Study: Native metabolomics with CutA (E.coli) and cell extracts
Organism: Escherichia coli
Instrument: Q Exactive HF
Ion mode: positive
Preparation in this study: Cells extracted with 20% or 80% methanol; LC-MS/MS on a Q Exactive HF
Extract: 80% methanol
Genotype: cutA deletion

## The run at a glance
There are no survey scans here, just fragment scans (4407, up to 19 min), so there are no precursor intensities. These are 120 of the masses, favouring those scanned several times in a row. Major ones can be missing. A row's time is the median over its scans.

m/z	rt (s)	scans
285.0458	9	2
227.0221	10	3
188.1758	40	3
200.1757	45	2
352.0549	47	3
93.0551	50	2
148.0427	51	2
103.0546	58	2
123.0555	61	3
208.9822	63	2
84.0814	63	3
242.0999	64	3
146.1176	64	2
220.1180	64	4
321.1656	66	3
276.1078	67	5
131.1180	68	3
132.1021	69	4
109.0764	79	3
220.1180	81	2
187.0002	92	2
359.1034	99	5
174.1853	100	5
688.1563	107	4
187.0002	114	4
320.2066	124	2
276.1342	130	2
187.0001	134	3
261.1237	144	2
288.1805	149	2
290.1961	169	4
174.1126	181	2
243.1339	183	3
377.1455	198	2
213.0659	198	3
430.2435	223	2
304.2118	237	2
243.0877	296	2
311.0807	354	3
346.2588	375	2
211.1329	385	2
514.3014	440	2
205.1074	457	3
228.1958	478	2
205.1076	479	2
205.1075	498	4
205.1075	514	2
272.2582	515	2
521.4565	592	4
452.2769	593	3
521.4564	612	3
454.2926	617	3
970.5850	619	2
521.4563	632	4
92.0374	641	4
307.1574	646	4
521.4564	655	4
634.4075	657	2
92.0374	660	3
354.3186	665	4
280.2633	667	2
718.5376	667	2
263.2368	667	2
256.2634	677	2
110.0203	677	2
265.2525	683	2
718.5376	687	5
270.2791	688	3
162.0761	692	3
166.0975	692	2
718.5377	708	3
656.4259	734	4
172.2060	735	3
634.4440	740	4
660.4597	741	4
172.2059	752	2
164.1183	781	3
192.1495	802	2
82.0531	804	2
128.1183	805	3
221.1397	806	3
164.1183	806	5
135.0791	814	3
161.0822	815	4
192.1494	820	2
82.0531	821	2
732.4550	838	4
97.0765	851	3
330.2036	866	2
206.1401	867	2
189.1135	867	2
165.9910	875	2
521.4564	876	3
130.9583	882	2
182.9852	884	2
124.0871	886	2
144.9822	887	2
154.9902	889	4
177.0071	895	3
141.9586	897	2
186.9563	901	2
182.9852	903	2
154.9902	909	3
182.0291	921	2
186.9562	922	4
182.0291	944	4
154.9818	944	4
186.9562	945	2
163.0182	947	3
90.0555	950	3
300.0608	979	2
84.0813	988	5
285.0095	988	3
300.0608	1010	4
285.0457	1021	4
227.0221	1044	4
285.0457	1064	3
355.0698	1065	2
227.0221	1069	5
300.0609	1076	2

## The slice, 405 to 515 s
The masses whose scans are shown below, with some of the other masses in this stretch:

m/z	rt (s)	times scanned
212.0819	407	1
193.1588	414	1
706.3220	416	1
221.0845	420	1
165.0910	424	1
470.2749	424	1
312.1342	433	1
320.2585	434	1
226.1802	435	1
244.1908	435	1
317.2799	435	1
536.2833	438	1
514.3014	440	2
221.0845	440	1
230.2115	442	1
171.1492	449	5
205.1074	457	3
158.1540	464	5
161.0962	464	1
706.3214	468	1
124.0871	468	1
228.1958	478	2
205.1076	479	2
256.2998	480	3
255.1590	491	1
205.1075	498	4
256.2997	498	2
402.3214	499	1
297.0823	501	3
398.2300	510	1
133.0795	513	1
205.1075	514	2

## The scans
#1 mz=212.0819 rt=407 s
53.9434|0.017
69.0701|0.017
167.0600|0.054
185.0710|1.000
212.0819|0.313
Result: Likely formula C12H9N3O ([M+H]+, ion C12H10N3O+). Confidence 0.99.
Possible structures for C12H9N3O [M+H]+ (probability):
- 9H-Pyrido[3,4-b]indole-1-carboxamide, NC(=O)c1nccc2c1[nH]c1ccccc12: 0.25
- 9H-pyrido[3,4-b]indole-3-carboxamide, NC(=O)c1cc2c(cn1)[nH]c1ccccc12: 0.12
- none of these: 0.63
Annotated peaks:
- m/z 167.0600 C11H7N2+ loss of CH3NO
- m/z 185.0710 C11H9N2O+ loss of HCN
- m/z 212.0819 precursor

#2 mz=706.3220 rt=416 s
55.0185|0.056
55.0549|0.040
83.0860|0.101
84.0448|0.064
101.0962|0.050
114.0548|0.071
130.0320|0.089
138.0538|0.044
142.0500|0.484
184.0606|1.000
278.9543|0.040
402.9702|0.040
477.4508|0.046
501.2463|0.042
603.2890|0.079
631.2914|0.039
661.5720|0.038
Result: By mass alone: 142.0500 C6H8NO3+, 114.0548 C5H8NO2+, 84.0448 C4H6NO+, 83.0860 C6H11+, 55.0185 C3H3O+. No confident formula. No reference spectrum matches.

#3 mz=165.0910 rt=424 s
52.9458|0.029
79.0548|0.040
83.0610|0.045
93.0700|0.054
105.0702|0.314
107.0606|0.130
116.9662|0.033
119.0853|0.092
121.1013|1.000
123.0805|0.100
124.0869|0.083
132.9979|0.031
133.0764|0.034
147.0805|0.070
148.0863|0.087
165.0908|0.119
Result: Likely formula C10H12O2 ([M+H]+, ion C10H13O2+). Confidence 0.98. Likely class: Benzene and substituted derivatives.
Possible structures for C10H12O2 [M+H]+ (probability):
- 2,4,6-trimethylbenzoic acid, Cc1cc(C)c(C(=O)O)c(C)c1: 0.30
- 3,4,5-trimethylbenzoic acid, Cc1cc(C(=O)O)cc(C)c1C: 0.10
- 2,4,5-trimethylbenzoic acid, Cc1cc(C)c(C(=O)O)cc1C: 0.08
- 2,3,4-trimethylbenzoic acid, Cc1ccc(C(=O)O)c(C)c1C: 0.04
- none of these: 0.48
Annotated peaks:
- m/z 79.0548 C6H7+ loss of C4H6O2
- m/z 93.0700 C7H9+ loss of C3H4O2
- m/z 105.0702 C8H9+ loss of C2H4O2
- m/z 119.0853 C9H11+ loss of CH2O2
- m/z 121.1013 C9H13+ loss of CO2
- m/z 123.0805 C8H11O+ loss of C2H2O
- m/z 147.0805 C10H11O+ loss of H2O
- m/z 165.0908 precursor

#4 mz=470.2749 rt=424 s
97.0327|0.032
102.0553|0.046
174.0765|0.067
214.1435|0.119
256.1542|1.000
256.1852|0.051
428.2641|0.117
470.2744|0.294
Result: Best ion formula, uncertain: C24H40NO8+. Confidence 0.66.
Annotated peaks:
- m/z 102.0553 C4H8NO2+
- m/z 174.0765 C7H12NO4+
- m/z 214.1435 C11H20NO3+
- m/z 256.1542 C13H22NO4+
- m/z 428.2641 C22H38NO7+ loss of C2H2O
- m/z 470.2744 precursor

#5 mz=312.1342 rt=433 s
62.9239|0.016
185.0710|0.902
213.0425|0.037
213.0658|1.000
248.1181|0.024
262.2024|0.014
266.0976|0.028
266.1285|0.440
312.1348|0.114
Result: [M+H]+ of C17H17N3O3, probably CC(C)C(NC(=O)c1cc2c(cn1)[nH]c1ccccc12)C(=O)O. Confidence 0.77.
Possible structures for C17H17N3O3 [M+H]+ (probability):
- CC(C)C(NC(=O)c1cc2c(cn1)[nH]c1ccccc12)C(=O)O: 0.77
- none of these: 0.23
Annotated peaks:
- m/z 185.0710 C11H9N2O+ loss of C6H9NO2
- m/z 213.0658 C12H9N2O2+ loss of C5H9NO
- m/z 266.1285 C16H16N3O+ loss of CH2O2
- m/z 312.1348 precursor

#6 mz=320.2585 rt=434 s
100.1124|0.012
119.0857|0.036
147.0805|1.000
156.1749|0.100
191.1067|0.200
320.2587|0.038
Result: Likely formula C20H33NO2 ([M+H]+, ion C20H34NO2+). Confidence 0.94. Likely class: Benzene and substituted derivatives.
Possible structures for C20H33NO2 [M+H]+ (probability):
- CCCCN(CCCC)CCOC(=O)c1c(C)cc(C)cc1C (in silico): 0.13
- none of these: 0.87
Annotated peaks:
- m/z 147.0805 C10H11O+ loss of C10H23NO
- m/z 156.1749 C10H22N+ loss of C10H12O2
- m/z 191.1067 C12H15O2+ loss of C8H19N
- m/z 320.2587 precursor

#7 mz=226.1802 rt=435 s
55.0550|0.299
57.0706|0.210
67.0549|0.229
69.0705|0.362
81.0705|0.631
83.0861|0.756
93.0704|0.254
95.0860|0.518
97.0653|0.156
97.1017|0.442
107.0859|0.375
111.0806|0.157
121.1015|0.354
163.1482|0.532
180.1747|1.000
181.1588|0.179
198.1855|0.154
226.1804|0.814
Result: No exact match. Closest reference: FA 13:1;O2 ([M+H-H2O]+ 227.1642), shifted by -0.9840 (+HN -O). 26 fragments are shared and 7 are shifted. Ion formula C13H24NO2+. Reads as O replaced by NH (such as acid to amide). The link is tentative.
Annotated peaks:
- m/z 55.0550 C4H7+ loss of C9H17NO2
- m/z 57.0706 C4H9+ loss of C9H15NO2
- m/z 67.0549 C5H7+ loss of C8H17NO2
- m/z 69.0705 C5H9+ loss of C8H15NO2
- m/z 81.0705 C6H9+ loss of C7H15NO2
- m/z 83.0861 C6H11+ loss of C7H13NO2
- m/z 93.0704 C7H9+ loss of C6H15NO2
- m/z 95.0860 C7H11+ loss of C6H13NO2
- m/z 97.0653 C6H9O+ loss of C7H15NO
- m/z 97.1017 C7H13+ loss of C6H11NO2
- m/z 107.0859 C8H11+ loss of C5H13NO2
- m/z 111.0806 C7H11O+ loss of C6H13NO
- m/z 121.1015 C9H13+ loss of C4H11NO2
- m/z 163.1482 C12H19+ loss of CH5NO2
- m/z 180.1747 C12H22N+ loss of CH2O2
- m/z 181.1588 C12H21O+ loss of CH3NO
- m/z 226.1804 precursor

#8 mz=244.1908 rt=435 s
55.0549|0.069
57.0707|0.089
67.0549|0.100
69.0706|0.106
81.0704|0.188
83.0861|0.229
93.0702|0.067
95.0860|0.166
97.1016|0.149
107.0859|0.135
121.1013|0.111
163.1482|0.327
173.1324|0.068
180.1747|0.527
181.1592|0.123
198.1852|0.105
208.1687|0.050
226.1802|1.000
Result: Likely formula C13H25NO3 ([M+H]+, ion C13H26NO3+). Confidence 0.98. Likely class: Fatty Acyls.
Possible structures for C13H25NO3 [M+H]+ (probability):
- 13-amino-13-oxotridecanoic acid, NC(=O)CCCCCCCCCCCC(=O)O (in silico): 0.21
- none of these: 0.79
Annotated peaks:
- m/z 55.0549 C4H7+ loss of C9H19NO3
- m/z 57.0707 C4H9+ loss of C9H17NO3
- m/z 67.0549 C5H7+ loss of C8H19NO3
- m/z 69.0706 C5H9+ loss of C8H17NO3
- m/z 81.0704 C6H9+ loss of C7H17NO3
- m/z 83.0861 C6H11+ loss of C7H15NO3
- m/z 93.0702 C7H9+
- m/z 95.0860 C7H11+ loss of C6H15NO3
- m/z 97.1016 C7H13+ loss of C6H13NO3
- m/z 107.0859 C8H11+
- m/z 121.1013 C9H13+
- m/z 163.1482 C12H19+
- m/z 173.1324 C13H17+
- m/z 180.1747 C12H22N+ loss of CH2O2 + H2O
- m/z 181.1592 C12H21O+ loss of CH5NO2
- m/z 198.1852 C12H24NO+ loss of CH2O2
- m/z 226.1802 C13H24NO2+ loss of H2O

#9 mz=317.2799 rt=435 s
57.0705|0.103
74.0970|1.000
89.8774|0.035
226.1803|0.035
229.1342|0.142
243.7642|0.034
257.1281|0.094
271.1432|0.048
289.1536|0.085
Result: By mass alone: 74.0970 C4H12N+, 57.0705 C4H9+. Formula candidates: C17H37N2O3+ 0.42. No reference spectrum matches.

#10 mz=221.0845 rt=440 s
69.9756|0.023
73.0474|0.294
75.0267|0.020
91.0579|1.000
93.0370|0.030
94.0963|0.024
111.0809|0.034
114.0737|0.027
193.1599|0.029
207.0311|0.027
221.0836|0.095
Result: Formula candidates: C9H17O4S+ 0.36. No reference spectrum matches.

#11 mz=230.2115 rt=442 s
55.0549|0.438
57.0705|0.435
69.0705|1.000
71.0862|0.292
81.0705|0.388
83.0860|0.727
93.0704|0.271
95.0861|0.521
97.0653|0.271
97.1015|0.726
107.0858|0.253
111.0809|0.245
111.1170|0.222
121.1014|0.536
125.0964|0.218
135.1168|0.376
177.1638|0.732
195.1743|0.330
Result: Ion formula C13H28NO2+; adduct and structure open. Confidence 0.99. Likely class: Fatty Acyls.
Annotated peaks:
- m/z 55.0549 C4H7+ loss of C9H21NO2
- m/z 57.0705 C4H9+ loss of C9H19NO2
- m/z 69.0705 C5H9+ loss of C8H19NO2
- m/z 71.0862 C5H11+ loss of C8H17NO2
- m/z 81.0705 C6H9+
- m/z 83.0860 C6H11+ loss of C7H17NO2
- m/z 93.0704 C7H9+
- m/z 95.0861 C7H11+
- m/z 97.0653 C6H9O+
- m/z 97.1015 C7H13+ loss of C6H15NO2
- m/z 107.0858 C8H11+
- m/z 111.0809 C7H11O+
- m/z 111.1170 C8H15+ loss of C5H13NO2
- m/z 121.1014 C9H13+
- m/z 125.0964 C8H13O+
- m/z 135.1168 C10H15+
- m/z 177.1638 C13H21+ loss of 2 H2O + NH3
- m/z 195.1743 C13H23O+ loss of H2O + NH3

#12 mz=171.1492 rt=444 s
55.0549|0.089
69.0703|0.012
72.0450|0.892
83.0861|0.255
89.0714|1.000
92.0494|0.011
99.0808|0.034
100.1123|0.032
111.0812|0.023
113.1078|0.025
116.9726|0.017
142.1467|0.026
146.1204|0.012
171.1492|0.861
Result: Likely formula C9H18N2O ([M+H]+, ion C9H19N2O+). Confidence 0.90.
Possible structures for C9H18N2O [M+H]+ (probability):
- 3-Cyclohexyl-1,1-dimethylurea, CN(C)C(=O)NC1CCCCC1: 0.28
- none of these: 0.72
Annotated peaks:
- m/z 55.0549 C4H7+ loss of C5H12N2O
- m/z 72.0450 C3H6NO+ loss of C6H13N
- m/z 83.0861 C6H11+ loss of C3H8N2O
- m/z 89.0714 C3H9N2O+ loss of C6H10
- m/z 171.1492 precursor

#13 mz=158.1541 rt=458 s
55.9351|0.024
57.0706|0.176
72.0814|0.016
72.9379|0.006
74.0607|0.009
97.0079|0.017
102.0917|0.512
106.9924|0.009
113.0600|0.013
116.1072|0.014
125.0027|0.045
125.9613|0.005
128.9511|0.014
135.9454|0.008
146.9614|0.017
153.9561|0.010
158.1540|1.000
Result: Likely formula C9H19NO ([M+H]+, ion C9H20NO+). Confidence 0.95.
Annotated peaks:
- m/z 57.0706 C4H9+ loss of C5H11NO
- m/z 102.0917 C5H12NO+ loss of C4H8
- m/z 158.1540 precursor

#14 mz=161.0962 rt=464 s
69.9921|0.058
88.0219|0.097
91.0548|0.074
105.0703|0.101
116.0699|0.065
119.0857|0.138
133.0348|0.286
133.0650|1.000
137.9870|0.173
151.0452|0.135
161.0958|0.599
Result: Ion formula C11H13O+; adduct and structure open. Confidence 0.99.
Possible structures (probability):
- Ethyl 3-phenylpropionate, CCOC(=O)CCc1ccccc1 as [M+H-H2O]+: 0.32
- 3-(4-ethylphenyl)propanoic Acid, CCc1ccc(CCC(=O)O)cc1 as [M+H-H2O]+: 0.04
- 1-(4-ethylphenyl)prop-2-en-1-one, C=CC(=O)c1ccc(CC)cc1 as [M+H]+: 0.04
- none of these: 0.60
Annotated peaks:
- m/z 91.0548 C7H7+ loss of C4H6O
- m/z 105.0703 C8H9+ loss of C3H4O
- m/z 119.0857 C9H11+ loss of C2H2O
- m/z 133.0650 C9H9O+ loss of C2H4
- m/z 161.0958 precursor

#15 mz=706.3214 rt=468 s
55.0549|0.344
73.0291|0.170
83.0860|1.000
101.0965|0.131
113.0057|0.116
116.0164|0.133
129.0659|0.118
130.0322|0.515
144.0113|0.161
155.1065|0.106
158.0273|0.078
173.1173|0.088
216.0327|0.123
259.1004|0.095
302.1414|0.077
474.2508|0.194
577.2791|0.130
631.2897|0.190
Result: Precursor loses C2H5NO2 to 631.2897, C5H7NO3 to 577.2791. By mass alone: 173.1173 C9H17O3+, 129.0659 C5H9N2O2+, 101.0965 C6H13O+, 83.0860 C6H11+, 73.0291 C3H5O2+. No confident formula. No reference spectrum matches.

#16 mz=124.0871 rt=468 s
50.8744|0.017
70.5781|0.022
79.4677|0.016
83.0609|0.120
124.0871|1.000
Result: Ion formula C6H10N3+; adduct and structure open. May be an in-source fragment. Confidence 0.93.
Annotated peaks:
- m/z 83.0609 C4H7N2+ loss of C2H3N
- m/z 124.0871 precursor

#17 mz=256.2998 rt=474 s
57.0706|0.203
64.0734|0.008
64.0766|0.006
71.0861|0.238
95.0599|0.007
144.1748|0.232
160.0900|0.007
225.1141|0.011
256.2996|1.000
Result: Ion formula C17H38N+; adduct and structure open. Confidence 1.00. Likely class: Organonitrogen compounds.
Annotated peaks:
- m/z 57.0706 C4H9+ loss of C13H29N
- m/z 71.0861 C5H11+ loss of C12H27N
- m/z 144.1748 C9H22N+ loss of C8H16
- m/z 256.2996 precursor

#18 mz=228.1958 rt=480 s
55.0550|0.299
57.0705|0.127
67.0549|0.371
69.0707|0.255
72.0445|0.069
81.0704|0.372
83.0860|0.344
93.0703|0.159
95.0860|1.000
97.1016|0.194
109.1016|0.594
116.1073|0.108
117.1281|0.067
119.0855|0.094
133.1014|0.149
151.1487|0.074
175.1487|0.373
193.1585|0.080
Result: Ion formula C13H26NO2+; adduct and structure open. Confidence 1.00.
Annotated peaks:
- m/z 55.0550 C4H7+ loss of C9H19NO2
- m/z 57.0705 C4H9+ loss of C9H17NO2
- m/z 67.0549 C5H7+ loss of C8H19NO2
- m/z 69.0707 C5H9+ loss of C8H17NO2
- m/z 72.0445 C3H6NO+ loss of C10H20O
- m/z 81.0704 C6H9+ loss of C7H17NO2
- m/z 83.0860 C6H11+ loss of C7H15NO2
- m/z 93.0703 C7H9+
- m/z 95.0860 C7H11+ loss of C6H15NO2
- m/z 97.1016 C7H13+ loss of C6H13NO2
- m/z 109.1016 C8H13+ loss of C5H13NO2
- m/z 116.1073 C6H14NO+ loss of C7H12O
- m/z 117.1281 C7H17O+ loss of C6H9NO
- m/z 119.0855 C9H11+
- m/z 133.1014 C10H13+
- m/z 151.1487 C11H19+ loss of C2H7NO2
- m/z 175.1487 C13H19+ loss of 2 H2O + NH3
- m/z 193.1585 C13H21O+ loss of H2O + NH3

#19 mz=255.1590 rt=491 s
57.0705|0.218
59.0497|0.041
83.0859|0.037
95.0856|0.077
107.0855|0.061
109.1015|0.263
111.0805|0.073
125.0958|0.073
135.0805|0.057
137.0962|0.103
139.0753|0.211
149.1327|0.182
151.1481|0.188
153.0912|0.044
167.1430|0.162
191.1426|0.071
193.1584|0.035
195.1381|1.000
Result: Likely formula C14H22O4 ([M+H]+, ion C14H23O4+). Confidence 0.91.
Annotated peaks:
- m/z 57.0705 C4H9+ loss of C10H14O4
- m/z 59.0497 C3H7O+ loss of C11H16O3
- m/z 95.0856 C7H11+ loss of C7H12O4
- m/z 107.0855 C8H11+ loss of C6H12O4
- m/z 109.1015 C8H13+ loss of C6H10O4
- m/z 111.0805 C7H11O+ loss of C7H12O3
- m/z 125.0958 C8H13O+ loss of C6H10O3
- m/z 135.0805 C9H11O+ loss of C5H12O3
- m/z 137.0962 C9H13O+ loss of C5H10O3
- m/z 139.0753 C8H11O2+ loss of C6H12O2
- m/z 149.1327 C11H17+ loss of C3H6O4
- m/z 151.1481 C11H19+ loss of C3H4O4
- m/z 153.0912 C9H13O2+ loss of C5H10O2
- m/z 167.1430 C11H19O+ loss of C3H4O3
- m/z 191.1426 C13H19O+ loss of CH2O2 + H2O
- m/z 195.1381 C12H19O2+ loss of C2H4O2

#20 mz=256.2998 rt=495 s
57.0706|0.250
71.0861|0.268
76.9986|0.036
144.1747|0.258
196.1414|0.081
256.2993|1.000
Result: Ion formula C17H38N+; adduct and structure open. Confidence 1.00. Likely class: Organonitrogen compounds.
Annotated peaks:
- m/z 57.0706 C4H9+ loss of C13H29N
- m/z 71.0861 C5H11+ loss of C12H27N
- m/z 144.1747 C9H22N+ loss of C8H16
- m/z 256.2993 precursor

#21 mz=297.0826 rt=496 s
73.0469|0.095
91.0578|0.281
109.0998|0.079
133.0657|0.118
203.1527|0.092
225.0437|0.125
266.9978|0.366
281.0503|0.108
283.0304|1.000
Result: Reads as iron adduct ion (FeC10H25O4S+). Confidence 0.68.

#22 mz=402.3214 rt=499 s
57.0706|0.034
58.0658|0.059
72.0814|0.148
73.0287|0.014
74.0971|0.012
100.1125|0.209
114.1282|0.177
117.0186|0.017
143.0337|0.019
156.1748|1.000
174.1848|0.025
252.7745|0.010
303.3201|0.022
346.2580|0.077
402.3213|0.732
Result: Ion formula C22H44NO5+; adduct and structure open. Confidence 0.96.
Annotated peaks:
- m/z 58.0658 C3H8N+
- m/z 72.0814 C4H10N+
- m/z 100.1125 C6H14N+
- m/z 114.1282 C7H16N+
- m/z 156.1748 C10H22N+
- m/z 402.3213 precursor

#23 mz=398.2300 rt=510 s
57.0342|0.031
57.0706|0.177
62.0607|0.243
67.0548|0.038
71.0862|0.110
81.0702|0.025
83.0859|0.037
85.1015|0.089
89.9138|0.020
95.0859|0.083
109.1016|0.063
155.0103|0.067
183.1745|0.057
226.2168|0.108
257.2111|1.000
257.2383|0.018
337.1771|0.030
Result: Lipid: LPE 12:0 (C17H36NO7P, [M+H]+). The spectrum gives chain length, not branching or attachment site.
Annotated peaks:
- m/z 57.0706 C4H9+
- m/z 62.0607 C2H8NO+
- m/z 71.0862 C5H11+
- m/z 85.1015 C6H13+
- m/z 95.0859 C7H11+
- m/z 109.1016 C8H13+
- m/z 155.0103 C3H8O5P+
- m/z 183.1745 C12H23O+
- m/z 226.2168 C14H28NO+ loss of C3H9O6P
- m/z 257.2111 C15H29O3+ loss of C2H8NO4P

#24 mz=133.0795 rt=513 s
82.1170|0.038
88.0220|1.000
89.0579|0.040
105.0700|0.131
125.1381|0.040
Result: Likely formula C5H12N2S ([M+H]+, ion C5H13N2S+). Confidence 0.97.
Possible structures for C5H12N2S [M+H]+ (probability):
- Tetramethylthiourea, CN(C)C(=S)N(C)C: 0.39
- N,N'-Diethylthiourea, CCNC(=S)NCC: 0.27
- 3-ethyl-1,1-dimethylthiourea, CCNC(=S)N(C)C: 0.08
- none of these: 0.26
Annotated peaks:
- m/z 88.0220 C3H6NS+ loss of C2H7N

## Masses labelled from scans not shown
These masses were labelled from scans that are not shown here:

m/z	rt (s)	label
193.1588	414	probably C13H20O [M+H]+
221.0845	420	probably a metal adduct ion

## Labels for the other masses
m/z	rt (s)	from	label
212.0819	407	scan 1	probably C12H9N3O [M+H]+
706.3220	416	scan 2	not assigned
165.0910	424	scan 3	probably C10H12O2 [M+H]+
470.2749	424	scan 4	tentatively C24H40NO8+
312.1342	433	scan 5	likely CC(C)C(NC(=O)c1cc2c(cn1)[nH]c1ccccc12)C(=O)O, C17H17N3O3 [M+H]+
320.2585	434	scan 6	probably C20H33NO2 [M+H]+
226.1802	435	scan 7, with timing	probably [M+H-H2O]+ of the molecule that gives 244.1908 (C13H25NO3)
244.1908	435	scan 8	probably C13H25NO3 [M+H]+
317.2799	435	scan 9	not assigned
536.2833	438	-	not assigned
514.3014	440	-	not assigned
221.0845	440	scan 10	not assigned
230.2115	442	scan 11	C13H28NO2+
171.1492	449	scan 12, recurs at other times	probably C9H18N2O [M+H]+ (perhaps background, or a peak's tail)
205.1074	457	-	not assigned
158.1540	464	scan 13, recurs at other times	probably C9H19NO [M+H]+ (perhaps background, or a peak's tail)
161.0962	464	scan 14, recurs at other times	C11H13O+ (perhaps background, or a peak's tail)
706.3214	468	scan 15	not assigned
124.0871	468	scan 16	probably C6H10N3+
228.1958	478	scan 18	C13H26NO2+
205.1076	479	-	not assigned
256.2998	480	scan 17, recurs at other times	C17H38N+ (perhaps background, or a peak's tail)
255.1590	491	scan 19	probably C14H22O4 [M+H]+
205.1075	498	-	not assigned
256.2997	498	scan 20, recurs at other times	C17H38N+ (perhaps background, or a peak's tail)
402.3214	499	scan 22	C22H44NO5+
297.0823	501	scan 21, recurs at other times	probably an iron adduct ion (perhaps background, or a peak's tail)
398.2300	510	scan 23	LPE 12:0, C17H36NO7P [M+H]+
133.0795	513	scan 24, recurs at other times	probably C5H12N2S [M+H]+ (perhaps background, or a peak's tail)
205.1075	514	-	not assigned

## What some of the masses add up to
- At 435 s, 2 masses probably come from one molecule, C13H25NO3: 244.1908 [M+H]+ and 226.1802 [M+H-H2O]+.